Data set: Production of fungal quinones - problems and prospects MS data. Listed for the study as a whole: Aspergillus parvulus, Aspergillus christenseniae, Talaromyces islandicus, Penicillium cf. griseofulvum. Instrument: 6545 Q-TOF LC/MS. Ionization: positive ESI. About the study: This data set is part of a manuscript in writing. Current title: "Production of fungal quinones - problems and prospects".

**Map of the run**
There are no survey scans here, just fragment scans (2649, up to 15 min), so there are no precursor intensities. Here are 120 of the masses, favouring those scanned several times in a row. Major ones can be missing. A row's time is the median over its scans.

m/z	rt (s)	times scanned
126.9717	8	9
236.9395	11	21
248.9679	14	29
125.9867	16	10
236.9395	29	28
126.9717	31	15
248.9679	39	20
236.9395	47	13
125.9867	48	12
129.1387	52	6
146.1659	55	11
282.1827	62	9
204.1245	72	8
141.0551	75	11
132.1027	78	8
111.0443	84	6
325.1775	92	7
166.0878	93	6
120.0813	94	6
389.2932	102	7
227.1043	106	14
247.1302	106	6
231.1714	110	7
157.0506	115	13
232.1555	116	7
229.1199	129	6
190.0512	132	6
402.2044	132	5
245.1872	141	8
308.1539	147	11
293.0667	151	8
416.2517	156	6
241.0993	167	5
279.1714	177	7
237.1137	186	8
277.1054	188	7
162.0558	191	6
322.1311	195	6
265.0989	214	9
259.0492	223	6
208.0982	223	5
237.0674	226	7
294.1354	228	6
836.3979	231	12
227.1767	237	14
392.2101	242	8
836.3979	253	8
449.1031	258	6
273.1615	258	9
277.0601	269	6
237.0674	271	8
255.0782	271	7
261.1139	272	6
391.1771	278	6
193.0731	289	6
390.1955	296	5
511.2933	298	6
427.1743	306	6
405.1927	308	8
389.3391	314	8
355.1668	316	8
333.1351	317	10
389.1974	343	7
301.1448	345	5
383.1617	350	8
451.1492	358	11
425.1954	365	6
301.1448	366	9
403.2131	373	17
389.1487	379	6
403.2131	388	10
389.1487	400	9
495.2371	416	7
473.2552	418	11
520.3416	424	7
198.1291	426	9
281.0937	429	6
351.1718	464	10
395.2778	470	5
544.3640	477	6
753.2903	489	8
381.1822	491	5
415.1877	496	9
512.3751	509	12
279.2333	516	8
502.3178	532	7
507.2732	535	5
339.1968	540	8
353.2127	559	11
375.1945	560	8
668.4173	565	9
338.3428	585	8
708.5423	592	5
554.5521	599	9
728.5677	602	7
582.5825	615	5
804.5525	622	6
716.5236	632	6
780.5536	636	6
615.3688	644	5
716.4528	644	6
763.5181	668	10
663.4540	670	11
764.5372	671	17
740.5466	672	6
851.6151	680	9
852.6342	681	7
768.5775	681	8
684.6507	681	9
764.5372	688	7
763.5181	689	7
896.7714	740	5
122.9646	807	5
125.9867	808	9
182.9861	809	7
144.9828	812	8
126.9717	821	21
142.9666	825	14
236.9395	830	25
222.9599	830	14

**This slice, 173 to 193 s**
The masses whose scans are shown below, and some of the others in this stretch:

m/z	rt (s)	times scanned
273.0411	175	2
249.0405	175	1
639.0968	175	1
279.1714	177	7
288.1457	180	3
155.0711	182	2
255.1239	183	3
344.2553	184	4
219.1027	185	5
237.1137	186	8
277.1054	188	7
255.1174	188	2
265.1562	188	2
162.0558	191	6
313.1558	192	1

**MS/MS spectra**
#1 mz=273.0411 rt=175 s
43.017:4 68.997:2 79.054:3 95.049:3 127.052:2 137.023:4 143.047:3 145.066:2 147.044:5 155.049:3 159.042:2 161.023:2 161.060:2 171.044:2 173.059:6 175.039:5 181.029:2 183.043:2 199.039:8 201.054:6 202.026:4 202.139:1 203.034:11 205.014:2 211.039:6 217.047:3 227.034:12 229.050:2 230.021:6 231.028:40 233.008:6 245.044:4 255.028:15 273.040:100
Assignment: Composition C14H9O6+; not identified further. Confidence 1.00.
Peak formulas, by exact mass: 43.017: C2H3O+ | 68.997: C3HO2+ | 137.023: C7H5O3+ | 155.049: C11H7O+ | 161.023: C9H5O3+ | 171.044: C11H7O2+ | 173.059: C11H9O2+ (loss of C3O4) | 175.039: C10H7O3+ (loss of C4H2O3) | 183.043: C12H7O2+ (loss of C2H2O4) | 199.039: C12H7O3+ (loss of C2H2O3) | 201.054: C12H9O3+ (loss of C2O3) | 202.026: C11H6O4+• | 203.034: C11H7O4+ (loss of C3H2O2) | 211.039: C13H7O3+ (loss of CH2O3) | 227.034: C13H7O4+ (loss of CH2O2) | 229.050: C13H9O4+ (loss of CO2) | 231.028: C12H7O5+ (loss of C2H2O) | 245.044: C13H9O5+ (loss of CO) | 273.040: precursor

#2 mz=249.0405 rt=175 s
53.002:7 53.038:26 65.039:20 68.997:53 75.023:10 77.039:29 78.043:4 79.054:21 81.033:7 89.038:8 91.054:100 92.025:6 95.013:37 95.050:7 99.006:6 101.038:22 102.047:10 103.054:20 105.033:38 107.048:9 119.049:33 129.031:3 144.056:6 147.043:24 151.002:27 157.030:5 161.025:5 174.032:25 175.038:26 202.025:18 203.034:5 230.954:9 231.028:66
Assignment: Composition C12H9O6+; not identified further. Confidence 0.96.
Peak formulas, by exact mass: 53.002: C3HO+ | 53.038: C4H5+ | 65.039: C5H5+ | 68.997: C3HO2+ | 77.039: C6H5+ | 81.033: C5H5O+ | 89.038: C7H5+ | 95.013: C5H3O2+ | 101.038: C8H5+ | 103.054: C8H7+ | 105.033: C7H5O+ | 119.049: C8H7O+ | 147.043: C9H7O2+ | 174.032: C10H6O3+• | 175.038: C10H7O3+ (loss of C2H2O3) | 202.025: C11H6O4+• | 203.034: C11H7O4+ (loss of CH2O2) | 231.028: C12H7O5+ (loss of H2O)

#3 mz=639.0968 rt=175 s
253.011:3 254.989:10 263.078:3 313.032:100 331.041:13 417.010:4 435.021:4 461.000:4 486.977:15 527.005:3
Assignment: Likely formula C14H12O8 ([2M+Na]+, ion C28H24NaO16+). This ion alone may not settle the call. Confidence 0.89.
Peak formulas, by exact mass: 331.041: C14H12NaO8+

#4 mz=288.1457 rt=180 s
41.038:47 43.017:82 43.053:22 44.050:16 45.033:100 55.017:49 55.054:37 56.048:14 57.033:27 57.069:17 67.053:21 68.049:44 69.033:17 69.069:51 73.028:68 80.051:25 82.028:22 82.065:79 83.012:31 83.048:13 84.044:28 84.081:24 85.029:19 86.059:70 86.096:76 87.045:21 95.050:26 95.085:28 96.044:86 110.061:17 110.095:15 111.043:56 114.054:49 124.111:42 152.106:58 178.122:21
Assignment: Likely formula C13H21NO6 ([M+H]+, ion C13H22NO6+). Confidence 0.91. Class: Carboxylic acids and derivatives.
Peak formulas, by exact mass: 41.038: C3H5+ | 43.017: C2H3O+ | 43.053: C3H7+ | 44.050: C2H6N+ | 45.033: C2H5O+ | 55.017: C3H3O+ | 55.054: C4H7+ | 57.033: C3H5O+ | 57.069: C4H9+ | 67.053: C5H7+ | 68.049: C4H6N+ | 69.033: C4H5O+ | 69.069: C5H9+ | 73.028: C3H5O2+ | 82.028: C4H4NO+ | 82.065: C5H8N+ | 83.012: C4H3O2+ | 83.048: C5H7O+ | 84.044: C4H6NO+ | 84.081: C5H10N+ | 85.029: C4H5O2+ | 86.059: C4H8NO+ | 86.096: C5H12N+ | 87.045: C4H7O2+ | 95.050: C6H7O+ | 95.085: C7H11+ | 96.044: C5H6NO+ | 111.043: C6H7O2+ | 114.054: C5H8NO2+ | 124.111: C8H14N+ | 152.106: C9H14NO+ | 178.122: C11H16NO+

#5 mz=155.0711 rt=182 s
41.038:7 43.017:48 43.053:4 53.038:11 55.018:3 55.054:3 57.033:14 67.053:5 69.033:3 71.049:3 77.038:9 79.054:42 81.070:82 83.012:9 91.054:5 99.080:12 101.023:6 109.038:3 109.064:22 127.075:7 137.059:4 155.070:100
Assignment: Composition C8H11O3+; not identified further. Confidence 1.00.
Peak formulas, by exact mass: 41.038: C3H5+ | 43.017: C2H3O+ | 53.038: C4H5+ | 57.033: C3H5O+ (loss of C5H6O2) | 67.053: C5H7+ (loss of C3H4O3) | 77.038: C6H5+ (loss of C2H6O3) | 79.054: C6H7+ (loss of C2H4O3) | 81.070: C6H9+ (loss of C2H2O3) | 83.012: C4H3O2+ (loss of C4H8O) | 91.054: C7H7+ (loss of CH2O2 + H2O) | 99.080: C6H11O+ (loss of C2O2) | 101.023: C4H5O3+ (loss of C4H6) | 109.064: C7H9O+ (loss of CH2O2) | 127.075: C7H11O2+ (loss of CO) | 137.059: C8H9O2+ (loss of H2O) | 155.070: precursor

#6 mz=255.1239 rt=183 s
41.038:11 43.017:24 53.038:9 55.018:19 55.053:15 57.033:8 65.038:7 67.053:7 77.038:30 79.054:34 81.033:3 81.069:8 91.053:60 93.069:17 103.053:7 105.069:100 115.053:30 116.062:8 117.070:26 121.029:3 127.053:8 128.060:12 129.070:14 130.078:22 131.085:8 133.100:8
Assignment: Likely formula C13H18O5 ([M+H]+, ion C13H19O5+). Confidence 0.99.
Peak formulas, by exact mass: 41.038: C3H5+ | 43.017: C2H3O+ | 53.038: C4H5+ | 55.018: C3H3O+ | 55.053: C4H7+ | 57.033: C3H5O+ | 65.038: C5H5+ | 67.053: C5H7+ | 77.038: C6H5+ | 79.054: C6H7+ | 81.069: C6H9+ | 91.053: C7H7+ | 93.069: C7H9+ | 103.053: C8H7+ | 105.069: C8H9+ | 115.053: C9H7+ | 117.070: C9H9+ | 127.053: C10H7+ | 129.070: C10H9+ | 130.078: C10H10+• | 131.085: C10H11+ | 133.100: C10H13+

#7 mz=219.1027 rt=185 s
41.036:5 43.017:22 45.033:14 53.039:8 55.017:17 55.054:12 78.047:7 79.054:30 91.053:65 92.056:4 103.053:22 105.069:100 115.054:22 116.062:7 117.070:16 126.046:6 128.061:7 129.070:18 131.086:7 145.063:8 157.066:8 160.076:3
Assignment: Composition C13H15O3+; not identified further. Confidence 0.98.
Peak formulas, by exact mass: 43.017: C2H3O+ | 45.033: C2H5O+ | 53.039: C4H5+ | 55.017: C3H3O+ | 55.054: C4H7+ | 79.054: C6H7+ | 91.053: C7H7+ | 103.053: C8H7+ | 105.069: C8H9+ | 115.054: C9H7+ | 117.070: C9H9+ | 129.070: C10H9+ (loss of C3H6O3) | 131.086: C10H11+ (loss of C3H4O3) | 145.063: C10H9O+ (loss of C3H6O2)

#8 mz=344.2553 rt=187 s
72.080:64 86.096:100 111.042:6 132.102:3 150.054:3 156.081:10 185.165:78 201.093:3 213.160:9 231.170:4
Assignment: Likely formula C17H33N3O4 ([M+H]+, ion C17H34N3O4+). Confidence 0.97. Class: Polypeptides.
Possible structures for C17H33N3O4 [M+H]+ (probability): Val-Ile-Ile, CCC(C)C(NC(=O)C(NC(=O)C(N)C(C)C)C(C)CC)C(=O)O 0.06 | Val-Ile-Leu, CCC(C)C(NC(=O)C(N)C(C)C)C(=O)NC(CC(C)C)C(=O)O 0.04 | Val-Leu-Ile, CCC(C)C(NC(=O)C(CC(C)C)NC(=O)C(N)C(C)C)C(=O)O 0.03 | not listed 0.87
Peak formulas, by exact mass: 72.080: C4H10N+ | 86.096: C5H12N+ | 156.081: C11H10N+ | 185.165: C10H21N2O+ | 213.160: C11H21N2O2+

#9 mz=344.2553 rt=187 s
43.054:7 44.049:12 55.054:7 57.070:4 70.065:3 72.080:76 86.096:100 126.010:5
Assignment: [M+H]+ of C17H33N3O4; a weak lead is Val-Leu-Ile, CCC(C)C(NC(=O)C(CC(C)C)NC(=O)C(N)C(C)C)C(=O)O or something close to it. Confidence 0.51. Class: Polypeptides.
Peak formulas, by exact mass: 43.054: C3H7+ | 44.049: C2H6N+ | 55.054: C4H7+ | 57.070: C4H9+ | 72.080: C4H10N+ | 86.096: C5H12N+

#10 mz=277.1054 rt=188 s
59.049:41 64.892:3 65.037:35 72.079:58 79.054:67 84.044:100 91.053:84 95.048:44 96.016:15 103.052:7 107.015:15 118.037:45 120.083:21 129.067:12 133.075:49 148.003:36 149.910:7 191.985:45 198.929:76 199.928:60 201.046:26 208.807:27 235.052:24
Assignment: Comes out with scan 6, and the two masses fit one molecule, C13H18O5, as [M+H]+ there and [M+Na]+ here. So this ion is probably C13H18NaO5+.

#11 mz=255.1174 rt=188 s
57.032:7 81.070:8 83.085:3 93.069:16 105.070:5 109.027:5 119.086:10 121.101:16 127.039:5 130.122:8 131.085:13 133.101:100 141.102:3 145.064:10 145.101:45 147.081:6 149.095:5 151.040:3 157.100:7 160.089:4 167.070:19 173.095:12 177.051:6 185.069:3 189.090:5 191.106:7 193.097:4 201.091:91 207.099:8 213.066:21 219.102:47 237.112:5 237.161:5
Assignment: Low-mass fragments fit 145.101 C11H13+, 133.101 C10H13+, 131.085 C10H11+, 121.101 C9H13+, 119.086 C9H11+, 105.070 C8H9+, 93.069 C7H9+, 81.070 C6H9+, 57.032 C3H5O+.

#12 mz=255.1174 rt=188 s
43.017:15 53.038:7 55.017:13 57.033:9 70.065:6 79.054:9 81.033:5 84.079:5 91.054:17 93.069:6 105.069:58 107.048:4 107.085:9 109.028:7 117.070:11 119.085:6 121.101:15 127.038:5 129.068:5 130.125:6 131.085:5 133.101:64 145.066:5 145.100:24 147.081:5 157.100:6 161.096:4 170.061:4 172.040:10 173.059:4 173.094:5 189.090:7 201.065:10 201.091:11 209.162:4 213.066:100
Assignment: Low-mass fragments fit 157.100 C12H13+, 145.100 C11H13+, 133.101 C10H13+, 131.085 C10H11+, 121.101 C9H13+, 119.085 C9H11+, 117.070 C9H9+, 105.069 C8H9+, 93.069 C7H9+, 91.054 C7H7+, 79.054 C6H7+, 70.065 C4H8N+, 57.033 C3H5O+, 55.017 C3H3O+, 53.038 C4H5+, 43.017 C2H3O+.

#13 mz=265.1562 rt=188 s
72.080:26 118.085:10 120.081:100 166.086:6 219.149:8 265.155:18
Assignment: Likely formula C14H20N2O3 ([M+H]+, ion C14H21N2O3+). Confidence 0.97. Class: Carboxylic acids and derivatives.
Possible structures for C14H20N2O3 [M+H]+ (probability): Valylphenylalanine, CC(C)C(N)C(=O)NC(Cc1ccccc1)C(=O)O 0.10 | not listed 0.90
Peak formulas, by exact mass: 72.080: C4H10N+ | 118.085: C5H12NO2+ | 120.081: C8H10N+ | 166.086: C9H12NO2+ (loss of C5H9NO) | 219.149: C13H19N2O+ (loss of CH2O2) | 265.155: precursor

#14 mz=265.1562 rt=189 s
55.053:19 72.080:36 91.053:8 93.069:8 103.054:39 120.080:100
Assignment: [M+H]+ of C14H20N2O3; a weak lead is Phenylalanylvaline, CC(C)C(NC(=O)C(N)Cc1ccccc1)C(=O)O or something close to it. Confidence 0.58. Class: Carboxylic acids and derivatives.
Peak formulas, by exact mass: 55.053: C4H7+ | 72.080: C4H10N+ | 91.053: C7H7+ | 93.069: C7H9+ | 103.054: C8H7+ | 120.080: C8H10N+

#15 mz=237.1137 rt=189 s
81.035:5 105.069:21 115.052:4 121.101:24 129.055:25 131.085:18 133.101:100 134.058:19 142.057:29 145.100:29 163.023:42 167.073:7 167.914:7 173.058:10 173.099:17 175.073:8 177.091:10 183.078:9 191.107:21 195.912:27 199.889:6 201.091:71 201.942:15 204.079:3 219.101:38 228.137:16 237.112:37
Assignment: Comes out with scan 6, and together they fit one molecule, C13H18O5, as [M+H]+ there and [M+H-H2O]+ here. So this ion is probably C13H17O4+.
Peak formulas, by exact mass: 105.069: C8H9+ | 121.101: C9H13+ | 129.055: C6H9O3+ | 131.085: C10H11+ | 133.101: C10H13+ | 145.100: C11H13+ (loss of C2H4O4) | 177.091: C11H13O2+ (loss of C2H4O2) | 191.107: C12H15O2+ (loss of CH2O2) | 201.091: C13H13O2+ (loss of 2 H2O) | 219.101: C13H15O3+ (loss of H2O) | 237.112: precursor

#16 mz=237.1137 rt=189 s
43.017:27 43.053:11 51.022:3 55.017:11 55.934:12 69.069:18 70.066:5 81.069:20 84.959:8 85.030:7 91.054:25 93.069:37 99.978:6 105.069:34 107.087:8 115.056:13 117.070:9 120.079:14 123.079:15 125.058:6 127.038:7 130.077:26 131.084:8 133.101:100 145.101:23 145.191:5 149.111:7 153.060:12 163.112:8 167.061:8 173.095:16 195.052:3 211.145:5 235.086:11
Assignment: Appears at about the same time as scan 6, and the two masses fit one molecule, C13H18O5, as [M+H]+ there and [M+H-H2O]+ here. Going by this scan only: Ranked ion formulas (unconfirmed): C13H17O4+ 0.74. Top candidate: [M+H]+ of C13H16O4. Assuming C13H17O4+: fragments: 173.095 C12H13O+, 163.112 C11H15O+, 145.101 C11H13+, 133.101 C10H13+, 131.084 C10H11+, 127.038 C6H7O3+, 123.079 C8H11O+, 117.070 C9H9+, 105.069 C8H9+, 93.069 C7H9+, 91.054 C7H7+, 81.069 C6H9+, 69.069 C5H9+, 55.017 C3H3O+, 43.053 C3H7+, 43.017 C2H3O+. Mass differences fit C5H8O4 to 105.069, C6H10O4 to 91.054.

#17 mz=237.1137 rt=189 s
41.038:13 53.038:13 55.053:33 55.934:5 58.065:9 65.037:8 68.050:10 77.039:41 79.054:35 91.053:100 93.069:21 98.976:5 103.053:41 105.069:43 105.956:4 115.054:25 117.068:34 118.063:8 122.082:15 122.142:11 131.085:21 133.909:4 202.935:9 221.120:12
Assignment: Comes out with scan 6, and the two masses fit one molecule, C13H18O5, as [M+H]+ there and [M+H-H2O]+ here. So this ion is probably C13H17O4+.
Peak formulas, by exact mass: 41.038: C3H5+ | 53.038: C4H5+ | 55.053: C4H7+ | 77.039: C6H5+ | 79.054: C6H7+ | 91.053: C7H7+ | 93.069: C7H9+ | 103.053: C8H7+ | 105.069: C8H9+ | 115.054: C9H7+ | 131.085: C10H11+

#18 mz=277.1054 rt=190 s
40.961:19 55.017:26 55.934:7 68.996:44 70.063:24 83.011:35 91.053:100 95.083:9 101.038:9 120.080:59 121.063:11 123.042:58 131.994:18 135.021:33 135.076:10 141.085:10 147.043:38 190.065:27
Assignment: Comes out with scan 6, and the two masses fit one molecule, C13H18O5, as [M+H]+ there and [M+Na]+ here. From this scan alone: Low-mass fragments fit 120.080 C8H10N+, 101.038 C8H5+, 91.053 C7H7+, 55.017 C3H3O+.

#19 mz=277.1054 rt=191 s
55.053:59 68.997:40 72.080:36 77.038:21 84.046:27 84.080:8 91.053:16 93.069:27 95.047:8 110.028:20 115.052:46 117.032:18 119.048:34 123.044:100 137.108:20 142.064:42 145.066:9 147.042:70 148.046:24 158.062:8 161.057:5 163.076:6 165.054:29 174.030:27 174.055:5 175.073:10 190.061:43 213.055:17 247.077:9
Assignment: Elutes with scan 6, and the two masses fit one molecule, C13H18O5, as [M+H]+ there and [M+Na]+ here. That would make the ion C13H18NaO5+.
Peak formulas, by exact mass: 55.053: C4H7+ | 68.997: C3HO2+ | 77.038: C6H5+ | 93.069: C7H9+ | 95.047: C4H8NaO+ | 117.032: C8H5O+ | 119.048: C8H7O+ | 123.044: C7H7O2+ | 147.042: C7H8NaO2+ | 161.057: C8H10NaO2+ | 165.054: C9H9O3+ | 175.073: C9H12NaO2+ | 190.061: C11H10O3+•

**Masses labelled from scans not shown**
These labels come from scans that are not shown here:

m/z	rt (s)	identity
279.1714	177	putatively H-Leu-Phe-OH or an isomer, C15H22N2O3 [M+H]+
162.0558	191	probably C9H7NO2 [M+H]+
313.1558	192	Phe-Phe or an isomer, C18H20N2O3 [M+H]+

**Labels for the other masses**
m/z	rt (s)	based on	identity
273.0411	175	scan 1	C14H9O6+
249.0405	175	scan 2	C12H9O6+
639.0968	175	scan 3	probably C14H12O8 [2M+Na]+
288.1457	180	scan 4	probably C13H21NO6 [M+H]+
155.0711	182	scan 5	C8H11O3+
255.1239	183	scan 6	probably C13H18O5 [M+H]+
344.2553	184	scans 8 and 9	tentatively Val-Leu-Ile or an isomer, C17H33N3O4 [M+H]+
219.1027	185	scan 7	C13H15O3+
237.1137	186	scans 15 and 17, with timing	probably [M+H-H2O]+ of the molecule that gives 255.1239 (C13H18O5)
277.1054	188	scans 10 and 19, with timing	probably [M+Na]+ of the molecule that gives 255.1239 (C13H18O5)
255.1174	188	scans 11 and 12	not assigned
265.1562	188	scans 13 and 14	tentatively Phenylalanylvaline or an isomer, C14H20N2O3 [M+H]+

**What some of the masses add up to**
- At 183 s, 3 masses probably come from one molecule, C13H18O5: 255.1239 [M+H]+, 277.1054 [M+Na]+ and 237.1137 [M+H-H2O]+.